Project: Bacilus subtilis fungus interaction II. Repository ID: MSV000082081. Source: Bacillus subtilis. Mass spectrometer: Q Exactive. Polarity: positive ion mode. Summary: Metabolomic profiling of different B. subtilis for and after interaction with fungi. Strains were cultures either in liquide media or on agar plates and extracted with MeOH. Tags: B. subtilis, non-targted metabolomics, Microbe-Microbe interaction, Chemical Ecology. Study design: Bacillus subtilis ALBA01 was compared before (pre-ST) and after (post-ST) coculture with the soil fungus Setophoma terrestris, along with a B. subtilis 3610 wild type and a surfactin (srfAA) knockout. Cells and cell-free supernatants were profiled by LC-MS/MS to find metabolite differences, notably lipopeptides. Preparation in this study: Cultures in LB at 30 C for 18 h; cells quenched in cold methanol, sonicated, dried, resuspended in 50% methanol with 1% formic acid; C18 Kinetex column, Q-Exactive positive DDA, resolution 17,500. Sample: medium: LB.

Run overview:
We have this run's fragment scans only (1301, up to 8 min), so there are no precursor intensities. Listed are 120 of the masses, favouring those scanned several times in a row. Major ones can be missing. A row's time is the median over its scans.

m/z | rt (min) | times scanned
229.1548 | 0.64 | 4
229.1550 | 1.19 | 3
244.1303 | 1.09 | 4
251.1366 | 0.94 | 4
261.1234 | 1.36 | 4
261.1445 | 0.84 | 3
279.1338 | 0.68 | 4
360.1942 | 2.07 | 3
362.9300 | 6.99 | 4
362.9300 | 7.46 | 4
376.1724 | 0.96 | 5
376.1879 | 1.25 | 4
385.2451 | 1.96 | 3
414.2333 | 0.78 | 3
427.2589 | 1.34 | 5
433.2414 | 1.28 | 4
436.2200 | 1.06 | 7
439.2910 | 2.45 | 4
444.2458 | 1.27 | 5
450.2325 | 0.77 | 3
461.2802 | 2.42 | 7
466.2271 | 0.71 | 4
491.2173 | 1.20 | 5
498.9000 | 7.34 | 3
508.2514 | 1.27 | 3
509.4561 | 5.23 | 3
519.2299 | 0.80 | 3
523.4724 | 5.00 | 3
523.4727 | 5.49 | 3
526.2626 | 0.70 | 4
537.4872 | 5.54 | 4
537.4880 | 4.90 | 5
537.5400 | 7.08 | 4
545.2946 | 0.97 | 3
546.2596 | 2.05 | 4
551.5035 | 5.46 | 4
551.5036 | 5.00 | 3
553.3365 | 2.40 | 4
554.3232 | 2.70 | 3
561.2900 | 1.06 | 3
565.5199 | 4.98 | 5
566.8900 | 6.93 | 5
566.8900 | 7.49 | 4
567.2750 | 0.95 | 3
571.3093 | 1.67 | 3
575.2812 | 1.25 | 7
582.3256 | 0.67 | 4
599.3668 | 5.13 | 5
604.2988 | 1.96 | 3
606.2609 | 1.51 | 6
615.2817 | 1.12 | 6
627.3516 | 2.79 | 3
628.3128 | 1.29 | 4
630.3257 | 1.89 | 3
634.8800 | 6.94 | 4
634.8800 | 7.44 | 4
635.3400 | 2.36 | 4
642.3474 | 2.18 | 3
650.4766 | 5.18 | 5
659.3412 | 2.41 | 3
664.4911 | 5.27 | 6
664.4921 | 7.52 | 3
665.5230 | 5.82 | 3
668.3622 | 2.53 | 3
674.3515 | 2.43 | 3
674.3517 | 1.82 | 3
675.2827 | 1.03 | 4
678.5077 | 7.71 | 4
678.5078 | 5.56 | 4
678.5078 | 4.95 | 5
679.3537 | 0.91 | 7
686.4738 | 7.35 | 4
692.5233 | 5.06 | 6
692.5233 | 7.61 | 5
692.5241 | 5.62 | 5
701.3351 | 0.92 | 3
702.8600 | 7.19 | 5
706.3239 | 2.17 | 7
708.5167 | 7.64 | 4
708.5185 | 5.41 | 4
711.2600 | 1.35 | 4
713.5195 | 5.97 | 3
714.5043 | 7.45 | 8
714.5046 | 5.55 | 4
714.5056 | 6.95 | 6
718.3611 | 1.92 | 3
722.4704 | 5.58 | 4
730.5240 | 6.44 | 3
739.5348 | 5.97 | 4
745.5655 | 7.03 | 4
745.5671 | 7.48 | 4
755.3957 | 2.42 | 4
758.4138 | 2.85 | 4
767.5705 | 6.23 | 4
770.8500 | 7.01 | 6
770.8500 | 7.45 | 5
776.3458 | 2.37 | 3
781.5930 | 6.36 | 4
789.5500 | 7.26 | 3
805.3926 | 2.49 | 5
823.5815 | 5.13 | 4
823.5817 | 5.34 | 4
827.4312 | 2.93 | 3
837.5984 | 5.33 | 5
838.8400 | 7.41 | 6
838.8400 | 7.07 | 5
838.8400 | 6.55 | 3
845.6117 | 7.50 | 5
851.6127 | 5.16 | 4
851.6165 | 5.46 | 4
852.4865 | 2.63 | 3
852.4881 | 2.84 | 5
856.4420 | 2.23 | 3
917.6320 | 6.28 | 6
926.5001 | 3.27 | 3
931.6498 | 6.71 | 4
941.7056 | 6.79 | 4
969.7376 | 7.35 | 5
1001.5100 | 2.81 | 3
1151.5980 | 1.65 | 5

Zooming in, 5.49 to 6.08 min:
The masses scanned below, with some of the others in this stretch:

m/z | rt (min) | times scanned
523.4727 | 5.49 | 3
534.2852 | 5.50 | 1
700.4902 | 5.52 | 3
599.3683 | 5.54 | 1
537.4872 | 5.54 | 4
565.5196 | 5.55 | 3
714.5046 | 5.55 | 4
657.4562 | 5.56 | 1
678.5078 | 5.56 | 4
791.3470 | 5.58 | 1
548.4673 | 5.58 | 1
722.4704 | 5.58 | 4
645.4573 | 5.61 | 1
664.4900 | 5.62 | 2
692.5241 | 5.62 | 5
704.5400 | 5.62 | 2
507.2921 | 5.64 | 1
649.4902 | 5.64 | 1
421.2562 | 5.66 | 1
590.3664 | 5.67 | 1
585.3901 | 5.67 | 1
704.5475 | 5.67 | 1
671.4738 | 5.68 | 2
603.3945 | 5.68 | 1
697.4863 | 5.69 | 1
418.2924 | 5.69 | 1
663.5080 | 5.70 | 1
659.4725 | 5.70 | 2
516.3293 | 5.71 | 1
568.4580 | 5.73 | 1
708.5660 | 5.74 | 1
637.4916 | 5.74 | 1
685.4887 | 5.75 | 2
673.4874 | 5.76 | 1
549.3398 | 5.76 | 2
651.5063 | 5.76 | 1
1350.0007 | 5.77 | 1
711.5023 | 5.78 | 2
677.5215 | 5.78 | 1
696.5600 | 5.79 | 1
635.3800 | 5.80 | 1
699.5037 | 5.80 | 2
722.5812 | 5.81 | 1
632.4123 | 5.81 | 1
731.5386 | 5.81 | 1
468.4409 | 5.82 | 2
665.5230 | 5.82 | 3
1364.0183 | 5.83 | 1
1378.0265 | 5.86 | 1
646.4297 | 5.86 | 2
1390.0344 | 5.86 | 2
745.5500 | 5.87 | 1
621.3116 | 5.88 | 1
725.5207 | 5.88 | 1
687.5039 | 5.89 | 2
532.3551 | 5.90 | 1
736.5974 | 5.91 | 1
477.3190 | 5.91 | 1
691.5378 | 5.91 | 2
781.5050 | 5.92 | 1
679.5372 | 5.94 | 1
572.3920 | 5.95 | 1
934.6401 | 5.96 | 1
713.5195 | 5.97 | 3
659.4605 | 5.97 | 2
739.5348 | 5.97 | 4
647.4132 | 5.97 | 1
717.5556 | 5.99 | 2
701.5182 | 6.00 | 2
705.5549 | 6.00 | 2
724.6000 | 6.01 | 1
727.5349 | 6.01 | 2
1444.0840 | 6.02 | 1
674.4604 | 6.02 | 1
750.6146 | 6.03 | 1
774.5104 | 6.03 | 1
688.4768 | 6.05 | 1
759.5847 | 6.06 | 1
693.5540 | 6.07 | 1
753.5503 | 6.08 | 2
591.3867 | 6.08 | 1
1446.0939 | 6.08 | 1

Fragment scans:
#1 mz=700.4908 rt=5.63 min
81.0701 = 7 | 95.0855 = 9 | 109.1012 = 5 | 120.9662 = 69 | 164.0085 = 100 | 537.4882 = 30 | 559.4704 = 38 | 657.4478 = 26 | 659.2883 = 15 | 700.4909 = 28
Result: A weak lead: PE 31:0, C36H72NO8P, [M+Na]+. This ion alone may not settle the call. (p = 0.64).
Peak formulas, by exact mass: 700.4909: precursor; 657.4478: C34H67NaO8P+ (loss of C2H5N); 559.4704: C34H64NaO4+ (loss of C2H8NO4P); 164.0085: C2H8NNaO4P+; 109.1012: C8H13+; 95.0855: C7H11+; 81.0701: C6H9+

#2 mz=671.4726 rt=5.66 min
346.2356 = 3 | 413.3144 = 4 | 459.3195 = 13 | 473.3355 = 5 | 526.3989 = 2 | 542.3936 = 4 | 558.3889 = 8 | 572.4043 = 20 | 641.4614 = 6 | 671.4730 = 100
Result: Ion formula C36H64N4NaO6+; adduct and structure open. This ion alone may not settle the call. (p = 0.96).
Peak formulas, by exact mass: 671.4730: precursor; 641.4614: C35H62N4NaO5+ (loss of CH2O)

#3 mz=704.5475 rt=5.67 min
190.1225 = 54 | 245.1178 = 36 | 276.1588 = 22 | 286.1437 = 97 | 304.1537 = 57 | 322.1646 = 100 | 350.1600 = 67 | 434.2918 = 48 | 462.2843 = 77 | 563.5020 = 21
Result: Candidate ion formulas, none certain: C42H74NO7+, score 0.87. If right, neutral C42H73NO7, [M+H]+. If C42H74NO7+: peaks explained: 563.5020 C36H67O4+, 462.2843 C26H40NO6+, 434.2918 C25H40NO5+, 350.1600 C18H24NO6+, 322.1646 C17H24NO5+, 304.1537 C17H22NO4+, 286.1437 C17H20NO3+, 276.1588 C16H22NO3+, 245.1178 C15H17O3+, 190.1225 C12H16NO+. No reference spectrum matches.

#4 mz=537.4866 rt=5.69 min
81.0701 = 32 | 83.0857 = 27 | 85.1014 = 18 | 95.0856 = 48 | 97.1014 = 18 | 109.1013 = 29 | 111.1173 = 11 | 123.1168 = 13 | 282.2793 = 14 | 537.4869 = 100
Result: Candidate ion formulas, none certain: C34H65O4+, score 0.51. If C34H65O4+: fragment formulas: 123.1168 C9H15+, 111.1173 C8H15+, 109.1013 C8H13+, 97.1014 C7H13+, 95.0856 C7H11+, 85.1014 C6H13+, 83.0857 C6H11+, 81.0701 C6H9+. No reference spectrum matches.

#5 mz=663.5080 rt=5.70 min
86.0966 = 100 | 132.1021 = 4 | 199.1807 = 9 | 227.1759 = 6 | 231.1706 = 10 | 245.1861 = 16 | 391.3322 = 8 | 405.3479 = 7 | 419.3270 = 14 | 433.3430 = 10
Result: By mass alone: 86.0966 C5H12N+. Candidate ion formulas, none certain: C35H72N2O7P+, score 0.19. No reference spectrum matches.

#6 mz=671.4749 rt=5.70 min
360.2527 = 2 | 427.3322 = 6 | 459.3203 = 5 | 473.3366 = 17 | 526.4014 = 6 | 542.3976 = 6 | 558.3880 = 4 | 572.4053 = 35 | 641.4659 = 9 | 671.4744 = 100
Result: Ion formula probably C36H64N4NaO6+. This ion alone may not settle the call. (p = 0.81)

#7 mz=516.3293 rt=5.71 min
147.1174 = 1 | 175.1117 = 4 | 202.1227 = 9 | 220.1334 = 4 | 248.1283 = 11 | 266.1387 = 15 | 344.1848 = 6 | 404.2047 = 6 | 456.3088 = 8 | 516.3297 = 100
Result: Losses from the precursor: C2H4O2 to 456.3088. Candidate ion formulas, none certain: C23H51NO9P+, score 0.30; C28H47NNaO6+, score 0.08. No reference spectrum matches.

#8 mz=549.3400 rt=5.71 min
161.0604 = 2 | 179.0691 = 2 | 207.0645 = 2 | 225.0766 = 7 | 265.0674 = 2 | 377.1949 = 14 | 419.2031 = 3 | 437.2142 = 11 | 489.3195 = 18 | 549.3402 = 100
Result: Losses from the precursor: C2H4O2 to 489.3195. Candidate ion formulas, none certain: C29H50NaO8+, score 0.33. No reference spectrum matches.

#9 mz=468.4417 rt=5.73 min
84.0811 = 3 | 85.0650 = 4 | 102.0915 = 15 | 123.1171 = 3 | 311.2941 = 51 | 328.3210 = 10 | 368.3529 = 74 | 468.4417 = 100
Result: Likely CCCCCCCCCCCCCCCCCC(=O)OCCN1C(C)(C)CC(O)CC1(C)C or a close isomer (C29H57NO3, [M+H]+). (p = 0.71). Likely class: Fatty Acyls.
Peak formulas, by exact mass: 468.4417: precursor; 368.3529: C23H46NO2+ (loss of C6H12O); 328.3210: C20H42NO2+ (loss of C9H16O); 311.2941: C20H39O2+ (loss of C9H19NO); 123.1171: C9H15+; 102.0915: C5H12NO+; 85.0650: C5H9O+; 84.0811: C5H10N+

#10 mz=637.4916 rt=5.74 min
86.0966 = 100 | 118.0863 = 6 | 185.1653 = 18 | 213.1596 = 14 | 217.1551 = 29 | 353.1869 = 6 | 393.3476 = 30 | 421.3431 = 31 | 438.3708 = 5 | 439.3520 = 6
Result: C35H65N4O6+; most likely C35H64N4O6 as [M+H]+. No structure assigned. This ion alone may not settle the call. (p = 0.74).
Peak formulas, by exact mass: 439.3520: C25H47N2O4+ (loss of C10H18N2O2); 438.3708: C25H48N3O3+ (loss of C10H17NO3); 421.3431: C25H45N2O3+; 393.3476: C24H45N2O2+; 217.1551: C10H21N2O3+; 213.1596: C11H21N2O2+; 185.1653: C10H21N2O+; 118.0863: C5H12NO2+; 86.0966: C5H12N+

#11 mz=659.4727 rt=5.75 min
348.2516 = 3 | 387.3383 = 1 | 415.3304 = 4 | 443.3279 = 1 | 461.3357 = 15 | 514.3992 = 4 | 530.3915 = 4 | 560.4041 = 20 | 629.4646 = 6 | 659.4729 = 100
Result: Comes out with scan 10, and together they fit one molecule, C35H64N4O6, as [M+H]+ there and [M+Na]+ here. So this ion is probably C35H64N4NaO6+.
Peak formulas, by exact mass: 659.4729: precursor; 629.4646: C34H62N4NaO5+ (loss of CH2O); 530.3915: C29H53N3NaO4+ (loss of C6H11NO2); 387.3383: C25H43N2O+

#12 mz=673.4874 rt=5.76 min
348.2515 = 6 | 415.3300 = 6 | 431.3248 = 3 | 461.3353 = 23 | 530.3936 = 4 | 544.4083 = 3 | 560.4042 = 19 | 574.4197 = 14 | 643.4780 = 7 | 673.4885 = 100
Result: Ion formula probably C36H66N4NaO6+. (p = 0.51).
Peak formulas, by exact mass: 673.4885: precursor; 643.4780: C35H64N4NaO5+ (loss of CH2O); 544.4083: C30H55N3NaO4+ (loss of C6H11NO2)

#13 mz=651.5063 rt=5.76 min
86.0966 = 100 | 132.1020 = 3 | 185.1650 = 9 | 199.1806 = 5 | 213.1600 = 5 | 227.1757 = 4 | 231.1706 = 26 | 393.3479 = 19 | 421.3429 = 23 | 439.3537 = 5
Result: C36H67N4O6+; most likely C36H66N4O6 as [M+H]+. No structure assigned. (p = 0.87). Likely class: Peptidomimetics.
Peak formulas, by exact mass: 439.3537: C25H47N2O4+; 421.3429: C25H45N2O3+; 393.3479: C24H45N2O2+; 231.1706: C11H23N2O3+; 227.1757: C12H23N2O2+; 213.1600: C11H21N2O2+; 199.1806: C11H23N2O+; 185.1650: C10H21N2O+; 86.0966: C5H12N+

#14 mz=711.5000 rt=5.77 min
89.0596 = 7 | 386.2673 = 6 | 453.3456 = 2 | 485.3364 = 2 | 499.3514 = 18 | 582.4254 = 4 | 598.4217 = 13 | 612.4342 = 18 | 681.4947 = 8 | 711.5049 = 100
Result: By mass alone: 89.0596 C4H9O2+. Formula: undetermined. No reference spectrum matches.

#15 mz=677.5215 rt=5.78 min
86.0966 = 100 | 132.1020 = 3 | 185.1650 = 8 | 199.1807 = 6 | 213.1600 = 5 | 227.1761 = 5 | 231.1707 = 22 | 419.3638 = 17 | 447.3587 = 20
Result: By mass alone: 86.0966 C5H12N+. Candidate ion formulas, none certain: C36H74N2O7P+, score 0.11. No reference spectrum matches.

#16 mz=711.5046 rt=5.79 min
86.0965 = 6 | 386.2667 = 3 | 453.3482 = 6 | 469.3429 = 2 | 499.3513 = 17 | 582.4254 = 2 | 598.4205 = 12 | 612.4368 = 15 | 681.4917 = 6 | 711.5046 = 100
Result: Losses from the precursor: CH2O to 681.4917. By mass alone: 86.0965 C5H12N+. Candidate ion formulas, none certain: C37H73N2NaO7P+, score 0.22. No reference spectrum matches.

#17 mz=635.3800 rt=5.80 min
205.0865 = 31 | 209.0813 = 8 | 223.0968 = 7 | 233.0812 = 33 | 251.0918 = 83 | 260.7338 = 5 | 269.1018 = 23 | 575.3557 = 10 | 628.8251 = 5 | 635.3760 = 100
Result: Ion formula probably C33H56NaO10+. This scan alone may not settle the call. (p = 0.62).
Peak formulas, by exact mass: 635.3760: precursor; 575.3557: C31H52NaO8+ (loss of C2H4O2); 269.1018: C13H17O6+; 251.0918: C13H15O5+; 233.0812: C13H13O4+; 223.0968: C12H15O4+; 209.0813: C11H13O4+; 205.0865: C12H13O3+

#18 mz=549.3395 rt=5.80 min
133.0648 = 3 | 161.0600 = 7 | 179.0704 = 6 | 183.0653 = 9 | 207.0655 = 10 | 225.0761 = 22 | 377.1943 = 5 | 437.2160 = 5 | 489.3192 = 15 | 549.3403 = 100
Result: Losses from the precursor: C2H4O2 to 489.3192. Candidate ion formulas, none certain: C29H50NaO8+, score 0.26. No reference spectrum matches.

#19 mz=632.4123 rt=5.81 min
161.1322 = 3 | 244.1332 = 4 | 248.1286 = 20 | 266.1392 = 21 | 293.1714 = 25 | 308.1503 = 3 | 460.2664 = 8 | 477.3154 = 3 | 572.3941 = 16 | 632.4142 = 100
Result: Ion formula probably C34H59NNaO8+. This scan alone may not settle the call. (p = 0.63).
Peak formulas, by exact mass: 632.4142: precursor; 460.2664: C24H39NNaO6+ (loss of C10H20O2); 308.1503: C16H22NO5+; 293.1714: C15H26NaO4+; 266.1392: C14H20NO4+; 248.1286: C14H18NO3+; 244.1332: C15H18NO2+; 161.1322: C12H17+

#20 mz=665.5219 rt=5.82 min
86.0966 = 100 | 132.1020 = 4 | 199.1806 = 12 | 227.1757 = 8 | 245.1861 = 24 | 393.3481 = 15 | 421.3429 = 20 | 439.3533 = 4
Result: C37H69N4O6+; most likely C37H68N4O6 as [M+H]+. No structure assigned. (p = 0.94).
Peak formulas, by exact mass: 439.3533: C25H47N2O4+; 421.3429: C25H45N2O3+; 393.3481: C24H45N2O2+; 245.1861: C12H25N2O3+; 227.1757: C12H23N2O2+; 199.1806: C11H23N2O+; 132.1020: C6H14NO2+; 86.0966: C5H12N+

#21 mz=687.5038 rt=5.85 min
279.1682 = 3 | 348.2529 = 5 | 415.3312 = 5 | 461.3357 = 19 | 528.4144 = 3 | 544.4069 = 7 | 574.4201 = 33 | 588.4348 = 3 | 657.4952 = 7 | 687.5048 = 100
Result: Comes out with scan 20, and the two masses fit one molecule, C37H68N4O6, as [M+H]+ there and [M+Na]+ here. So this ion is probably C37H68N4NaO6+.
Peak formulas, by exact mass: 687.5048: precursor; 657.4952: C36H66N4NaO5+ (loss of CH2O); 544.4069: C30H55N3NaO4+ (loss of C7H13NO2); 279.1682: C13H24N2NaO3+

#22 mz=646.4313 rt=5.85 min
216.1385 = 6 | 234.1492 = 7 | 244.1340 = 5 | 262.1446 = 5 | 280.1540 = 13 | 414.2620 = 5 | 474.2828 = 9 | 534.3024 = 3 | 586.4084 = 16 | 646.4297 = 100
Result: C35H61NNaO8+; most likely C35H61NO8 as [M+Na]+. No structure assigned. (p = 0.76).
Peak formulas, by exact mass: 646.4297: precursor; 586.4084: C33H57NNaO6+ (loss of C2H4O2); 534.3024: C27H45NNaO8+ (loss of C8H16); 474.2828: C25H41NNaO6+ (loss of C10H20O2); 414.2620: C23H37NNaO4+; 280.1540: C15H22NO4+; 262.1446: C15H20NO3+; 244.1340: C15H18NO2+; 234.1492: C14H20NO2+; 216.1385: C14H18NO+

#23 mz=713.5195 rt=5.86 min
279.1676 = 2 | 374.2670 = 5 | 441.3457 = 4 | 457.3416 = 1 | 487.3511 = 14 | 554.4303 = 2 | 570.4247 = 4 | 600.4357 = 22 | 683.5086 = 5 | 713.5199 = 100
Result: Ion formula probably C39H70N4NaO6+. This ion alone may not settle the call. (p = 0.75).
Peak formulas, by exact mass: 713.5199: precursor; 683.5086: C38H68N4NaO5+ (loss of CH2O)

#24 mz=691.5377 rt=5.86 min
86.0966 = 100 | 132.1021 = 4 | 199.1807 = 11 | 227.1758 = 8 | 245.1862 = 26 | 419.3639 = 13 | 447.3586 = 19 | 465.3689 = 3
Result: Ion formula probably C39H71N4O6+. (p = 0.76).
Peak formulas, by exact mass: 447.3586: C27H47N2O3+; 419.3639: C26H47N2O2+; 245.1862: C12H25N2O3+; 227.1758: C12H23N2O2+; 199.1807: C11H23N2O+; 132.1021: C6H14NO2+; 86.0966: C5H12N+

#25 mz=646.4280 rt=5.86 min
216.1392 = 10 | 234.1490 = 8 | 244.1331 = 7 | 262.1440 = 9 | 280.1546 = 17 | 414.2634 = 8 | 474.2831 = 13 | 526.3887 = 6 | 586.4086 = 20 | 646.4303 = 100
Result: C35H61NNaO8+; most likely C35H61NO8 as [M+Na]+. No structure assigned. (p = 0.75).
Peak formulas, by exact mass: 646.4303: precursor; 586.4086: C33H57NNaO6+ (loss of C2H4O2); 474.2831: C25H41NNaO6+ (loss of C10H20O2); 414.2634: C23H37NNaO4+; 280.1546: C15H22NO4+; 262.1440: C15H20NO3+; 244.1331: C15H18NO2+; 234.1490: C14H20NO2+; 216.1392: C14H18NO+

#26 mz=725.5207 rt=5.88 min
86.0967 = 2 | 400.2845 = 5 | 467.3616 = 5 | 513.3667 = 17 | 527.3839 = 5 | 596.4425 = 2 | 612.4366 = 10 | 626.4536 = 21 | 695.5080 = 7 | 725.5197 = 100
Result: Losses from the precursor: CH2O to 695.5080. By mass alone: 86.0967 C5H12N+. Formula: undetermined. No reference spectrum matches.

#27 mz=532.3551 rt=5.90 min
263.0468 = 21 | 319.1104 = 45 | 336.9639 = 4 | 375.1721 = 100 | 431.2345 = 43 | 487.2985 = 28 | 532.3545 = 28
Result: Losses from the precursor: C2H7N to 487.2985. Candidate ion formulas, none certain: C31H51NO4P+, score 0.33. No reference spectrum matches.

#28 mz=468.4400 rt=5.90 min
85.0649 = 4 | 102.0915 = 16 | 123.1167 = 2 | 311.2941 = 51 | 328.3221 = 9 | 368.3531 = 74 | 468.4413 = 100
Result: Likely CCCCCCCCCCCCCCCCCC(=O)OCCN1C(C)(C)CC(O)CC1(C)C or a close isomer (C29H57NO3, [M+H]+). (p = 0.70). Likely class: Fatty Acyls.
Peak formulas, by exact mass: 468.4413: precursor; 368.3531: C23H46NO2+ (loss of C6H12O); 328.3221: C20H42NO2+ (loss of C9H16O); 311.2941: C20H39O2+ (loss of C9H19NO); 102.0915: C5H12NO+; 85.0649: C5H9O+

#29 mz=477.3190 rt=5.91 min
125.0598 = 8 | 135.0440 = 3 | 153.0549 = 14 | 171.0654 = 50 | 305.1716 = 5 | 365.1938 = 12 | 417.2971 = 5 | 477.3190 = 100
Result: C26H46NaO6+; most likely C26H46O6 as [M+Na]+. No structure assigned. (p = 0.90).
Peak formulas, by exact mass: 477.3190: precursor; 417.2971: C24H42NaO4+ (loss of C2H4O2); 365.1938: C18H30NaO6+ (loss of C8H16); 305.1716: C16H26NaO4+ (loss of C10H20O2); 171.0654: C8H11O4+; 153.0549: C8H9O3+; 135.0440: C8H7O2+; 125.0598: C7H9O2+
Structure candidates for C26H46O6 [M+Na]+, most likely first: CCCCC(CC)COC(=O)C1CCC(OC(C)=O)CC1C(=O)OCC(CC)CCCC (in silico) 6%; CCCCC(CC)COC(=O)C1CC(OC(C)=O)CC(C(=O)OCC(CC)CCCC)C1 (in silico) 4%; other 90%

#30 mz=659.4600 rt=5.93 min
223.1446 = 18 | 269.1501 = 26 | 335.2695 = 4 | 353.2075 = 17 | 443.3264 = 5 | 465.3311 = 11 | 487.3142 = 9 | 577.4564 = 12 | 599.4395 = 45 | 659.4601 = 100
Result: C36H64N2NaO7+; most likely C36H64N2O7 as [M+Na]+. No structure assigned. (p = 0.88).
Peak formulas, by exact mass: 659.4601: precursor; 599.4395: C34H60N2NaO5+ (loss of C2H4O2); 487.3142: C26H44N2NaO5+ (loss of C10H20O2); 223.1446: C12H19N2O2+

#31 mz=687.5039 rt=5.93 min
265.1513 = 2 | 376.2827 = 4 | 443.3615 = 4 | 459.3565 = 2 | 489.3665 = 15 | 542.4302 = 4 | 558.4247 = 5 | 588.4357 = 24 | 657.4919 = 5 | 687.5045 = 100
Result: Elutes with scan 20, and the two masses fit one molecule, C37H68N4O6, as [M+H]+ there and [M+Na]+ here. That would make the ion C37H68N4NaO6+.
Peak formulas, by exact mass: 687.5045: precursor; 657.4919: C36H66N4NaO5+ (loss of CH2O)

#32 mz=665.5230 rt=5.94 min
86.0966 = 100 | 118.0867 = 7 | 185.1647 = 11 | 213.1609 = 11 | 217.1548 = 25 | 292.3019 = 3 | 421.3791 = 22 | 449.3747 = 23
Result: Ion formula probably C37H69N4O6+. (p = 0.90).
Peak formulas, by exact mass: 449.3747: C27H49N2O3+; 421.3791: C26H49N2O2+; 217.1548: C10H21N2O3+; 213.1609: C11H21N2O2+; 185.1647: C10H21N2O+; 118.0867: C5H12NO2+; 86.0966: C5H12N+

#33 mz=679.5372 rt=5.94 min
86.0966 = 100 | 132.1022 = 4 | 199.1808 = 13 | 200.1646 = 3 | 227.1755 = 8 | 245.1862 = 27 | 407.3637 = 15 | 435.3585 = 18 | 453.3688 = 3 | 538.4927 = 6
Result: C38H71N4O6+; most likely C38H70N4O6 as [M+H]+. No structure assigned. (p = 0.78).
Peak formulas, by exact mass: 538.4927: C32H64N3O3+ (loss of C6H7NO3); 435.3585: C26H47N2O3+; 407.3637: C25H47N2O2+; 245.1862: C12H25N2O3+; 227.1755: C12H23N2O2+; 199.1808: C11H23N2O+; 132.1022: C6H14NO2+; 86.0966: C5H12N+
Structure candidates for C38H70N4O6 [M+H]+, most likely first: CCCCCCCCCCCC1CC(=O)NC(CC(C)C)C(=O)NC(CC(C)C)C(=O)NC(CC(C)C)C(=O)NC(CC(C)C)C(=O)O1 (in silico) 12%; CCCCCCCCCCCC1CC(=O)NC(CC(C)C)C(=O)NC(CC(C)C)C(=O)NC(CC(C)C)C(=O)NC(C(C)CC)C(=O)O1 (in silico) 5%; other 83%

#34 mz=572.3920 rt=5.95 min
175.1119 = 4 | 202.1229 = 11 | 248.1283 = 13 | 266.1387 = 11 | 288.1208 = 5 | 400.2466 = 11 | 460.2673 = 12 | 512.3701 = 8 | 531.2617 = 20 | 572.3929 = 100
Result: Losses from the precursor: C2H4O2 to 512.3701. Formula: undetermined. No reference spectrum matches.

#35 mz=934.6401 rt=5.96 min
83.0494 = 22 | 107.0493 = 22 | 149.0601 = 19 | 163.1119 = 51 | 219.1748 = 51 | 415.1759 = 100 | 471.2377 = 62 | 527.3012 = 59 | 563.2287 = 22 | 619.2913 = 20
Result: Likely CC(C)(C)c1cc(CCC(=O)OCC(CO)(COC(=O)CCc2cc(C(C)(C)C)c(O)c(C(C)(C)C)c2)COC(=O)CCc2cc(C(C)(C)C)c(O)c(C(C)(C)C)c2)cc(C(C)(C)C)c1O (C56H84O10, [M+NH4]+). (p = 0.74).
Peak formulas, by exact mass: 527.3012: C31H43O7+; 471.2377: C27H35O7+; 415.1759: C23H27O7+; 219.1748: C15H23O+ (piece *Cc1cc(C(C)(C)C)c(O)c(C(C)(C)C)c1); 163.1119: C11H15O+; 149.0601: C9H9O2+; 107.0493: C7H7O+ hydroxybenzyl; 83.0494: C5H7O+
Structure candidates for C56H84O10 [M+NH4]+, most likely first: CC(C)(C)c1cc(CCC(=O)OCC(CO)(COC(=O)CCc2cc(C(C)(C)C)c(O)c(C(C)(C)C)c2)COC(=O)CCc2cc(C(C)(C)C)c(O)c(C(C)(C)C)c2)cc(C(C)(C)C)c1O 74%; other 26%

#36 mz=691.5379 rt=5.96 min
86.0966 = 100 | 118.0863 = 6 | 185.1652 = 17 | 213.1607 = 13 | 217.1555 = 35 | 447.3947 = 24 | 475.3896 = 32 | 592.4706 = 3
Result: Ion formula probably C39H71N4O6+. This scan alone may not settle the call. (p = 0.74).
Peak formulas, by exact mass: 475.3896: C29H51N2O3+; 447.3947: C28H51N2O2+; 217.1555: C10H21N2O3+; 213.1607: C11H21N2O2+; 185.1652: C10H21N2O+; 118.0863: C5H12NO2+; 86.0966: C5H12N+

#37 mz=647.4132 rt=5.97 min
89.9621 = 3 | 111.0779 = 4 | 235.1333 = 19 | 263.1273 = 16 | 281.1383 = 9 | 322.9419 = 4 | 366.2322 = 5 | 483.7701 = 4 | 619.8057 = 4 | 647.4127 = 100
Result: Ion formula probably C35H60NaO9+. This scan alone may not settle the call. (p = 0.74).
Peak formulas, by exact mass: 647.4127: precursor; 281.1383: C15H21O5+; 263.1273: C15H19O4+; 235.1333: C14H19O3+; 111.0779: C5H12NaO+

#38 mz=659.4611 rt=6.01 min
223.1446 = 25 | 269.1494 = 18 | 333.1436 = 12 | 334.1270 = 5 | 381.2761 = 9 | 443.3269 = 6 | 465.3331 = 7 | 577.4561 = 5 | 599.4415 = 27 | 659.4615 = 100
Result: Ion formula probably C36H64N2NaO7+. (p = 0.59).
Peak formulas, by exact mass: 659.4615: precursor; 334.1270: C15H21NNaO6+; 269.1494: C13H21N2O4+; 223.1446: C12H19N2O2+

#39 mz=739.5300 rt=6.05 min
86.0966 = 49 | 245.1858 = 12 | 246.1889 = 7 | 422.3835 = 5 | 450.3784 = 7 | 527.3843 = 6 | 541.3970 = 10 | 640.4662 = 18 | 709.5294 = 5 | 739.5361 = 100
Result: By mass alone: 86.0966 C5H12N+. Formula: undetermined. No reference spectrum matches.

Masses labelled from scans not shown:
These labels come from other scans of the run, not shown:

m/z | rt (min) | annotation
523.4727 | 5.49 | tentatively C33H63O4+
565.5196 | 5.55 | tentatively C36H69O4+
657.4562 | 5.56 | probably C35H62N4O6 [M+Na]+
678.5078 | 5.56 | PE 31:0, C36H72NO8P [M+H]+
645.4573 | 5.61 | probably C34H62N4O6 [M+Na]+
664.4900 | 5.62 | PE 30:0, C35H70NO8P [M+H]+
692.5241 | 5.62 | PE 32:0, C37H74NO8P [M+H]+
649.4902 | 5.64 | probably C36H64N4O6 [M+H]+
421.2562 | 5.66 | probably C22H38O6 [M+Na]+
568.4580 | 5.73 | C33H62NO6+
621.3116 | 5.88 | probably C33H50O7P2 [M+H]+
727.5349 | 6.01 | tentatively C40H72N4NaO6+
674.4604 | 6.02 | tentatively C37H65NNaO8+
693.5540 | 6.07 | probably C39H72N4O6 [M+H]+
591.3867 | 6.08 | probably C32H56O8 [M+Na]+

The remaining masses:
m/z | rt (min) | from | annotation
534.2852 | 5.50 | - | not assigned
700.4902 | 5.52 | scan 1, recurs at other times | tentatively PE 31:0, C36H72NO8P [M+Na]+ (perhaps background, or a peak's tail)
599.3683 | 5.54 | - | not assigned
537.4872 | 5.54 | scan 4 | not assigned
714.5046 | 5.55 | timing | probably [M+Na]+ of the molecule that gives 692.5241 (PE 32:0)
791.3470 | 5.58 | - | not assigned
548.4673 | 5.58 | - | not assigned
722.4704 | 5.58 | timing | probably [M+2Na-H]+ of the molecule that gives 678.5078 (PE 31:0)
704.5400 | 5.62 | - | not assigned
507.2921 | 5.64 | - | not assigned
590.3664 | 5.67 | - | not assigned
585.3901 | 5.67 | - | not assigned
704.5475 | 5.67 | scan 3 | not assigned
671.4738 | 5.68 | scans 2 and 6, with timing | probably [M+Na]+ of the molecule that gives 649.4902 (C36H64N4O6)
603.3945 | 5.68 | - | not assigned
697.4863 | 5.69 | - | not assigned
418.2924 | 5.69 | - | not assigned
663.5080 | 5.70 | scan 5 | not assigned
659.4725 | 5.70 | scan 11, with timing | probably [M+Na]+ of the molecule that gives 637.4916 (C35H64N4O6)
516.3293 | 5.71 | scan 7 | not assigned
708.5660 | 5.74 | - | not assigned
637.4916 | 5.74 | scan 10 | probably C35H64N4O6 [M+H]+
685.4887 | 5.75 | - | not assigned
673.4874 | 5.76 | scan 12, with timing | probably [M+Na]+ of the molecule that gives 651.5063 (C36H66N4O6)
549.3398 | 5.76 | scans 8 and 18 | not assigned
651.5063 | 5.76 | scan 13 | probably C36H66N4O6 [M+H]+
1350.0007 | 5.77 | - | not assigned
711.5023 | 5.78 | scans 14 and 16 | not assigned
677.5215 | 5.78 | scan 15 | not assigned
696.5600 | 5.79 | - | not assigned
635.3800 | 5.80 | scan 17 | tentatively C33H56NaO10+
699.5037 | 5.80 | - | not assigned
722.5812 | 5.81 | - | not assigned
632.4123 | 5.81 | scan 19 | tentatively C34H59NNaO8+
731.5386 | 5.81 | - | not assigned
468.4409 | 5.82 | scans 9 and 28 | likely CCCCCCCCCCCCCCCCCC(=O)OCCN1C(C)(C)CC(O)CC1(C)C or an isomer, C29H57NO3 [M+H]+, usually a lab contaminant
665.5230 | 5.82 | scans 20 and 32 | probably C37H68N4O6 [M+H]+
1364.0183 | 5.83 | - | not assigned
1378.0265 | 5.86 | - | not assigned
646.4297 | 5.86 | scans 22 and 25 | probably C35H61NO8 [M+Na]+
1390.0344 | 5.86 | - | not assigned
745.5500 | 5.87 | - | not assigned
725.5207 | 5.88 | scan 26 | not assigned
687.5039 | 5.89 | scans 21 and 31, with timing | probably [M+Na]+ of the molecule that gives 665.5230 (C37H68N4O6)
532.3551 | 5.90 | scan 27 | not assigned
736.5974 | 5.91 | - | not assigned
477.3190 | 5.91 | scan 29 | probably C26H46O6 [M+Na]+
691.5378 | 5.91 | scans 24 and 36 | tentatively C39H71N4O6+
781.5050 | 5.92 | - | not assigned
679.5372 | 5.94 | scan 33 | probably C38H70N4O6 [M+H]+
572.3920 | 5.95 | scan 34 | not assigned
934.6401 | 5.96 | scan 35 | likely CC(C)(C)c1cc(CCC(=O)OCC(CO)(COC(=O)CCc2cc(C(C)(C)C)c(O)c(C(C)(C)C)c2)COC(=O)CCc2cc(C(C)(C)C)c(O)c(C(C)(C)C)c2)cc(C(C)(C)C)c1O, C56H84O10 [M+NH4]+, usually a lab contaminant
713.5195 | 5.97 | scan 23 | tentatively C39H70N4NaO6+
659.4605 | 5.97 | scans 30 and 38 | probably C36H64N2O7 [M+Na]+
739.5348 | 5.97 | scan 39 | not assigned
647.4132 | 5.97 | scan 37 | tentatively C35H60NaO9+
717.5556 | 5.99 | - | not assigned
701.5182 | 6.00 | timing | probably [M+Na]+ of the molecule that gives 679.5372 (C38H70N4O6)
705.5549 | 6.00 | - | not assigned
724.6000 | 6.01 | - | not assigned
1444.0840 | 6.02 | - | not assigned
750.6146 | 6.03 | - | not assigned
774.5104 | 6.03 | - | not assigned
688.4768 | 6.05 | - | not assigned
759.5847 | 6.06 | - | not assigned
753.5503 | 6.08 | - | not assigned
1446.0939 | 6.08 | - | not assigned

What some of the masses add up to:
- At 5.56 min, 2 masses probably come from one molecule, PE 31:0 (C36H72NO8P): 678.5078 [M+H]+ and 722.4704 [M+2Na-H]+.
- At 5.62 min, 2 masses probably come from one molecule, PE 32:0 (C37H74NO8P): 692.5241 [M+H]+ and 714.5046 [M+Na]+.
- At 5.64 min, 2 masses probably come from one molecule, C36H64N4O6: 649.4902 [M+H]+ and 671.4738 [M+Na]+.
- At 5.74 min, 2 masses probably come from one molecule, C35H64N4O6: 637.4916 [M+H]+ and 659.4725 [M+Na]+.
- At 5.76 min, 2 masses probably come from one molecule, C36H66N4O6: 651.5063 [M+H]+ and 673.4874 [M+Na]+.
- At 5.82 min, 2 masses probably come from one molecule, C37H68N4O6: 665.5230 [M+H]+ and 687.5039 [M+Na]+.
- At 5.94 min, 2 masses probably come from one molecule, C38H70N4O6: 679.5372 [M+H]+ and 701.5182 [M+Na]+.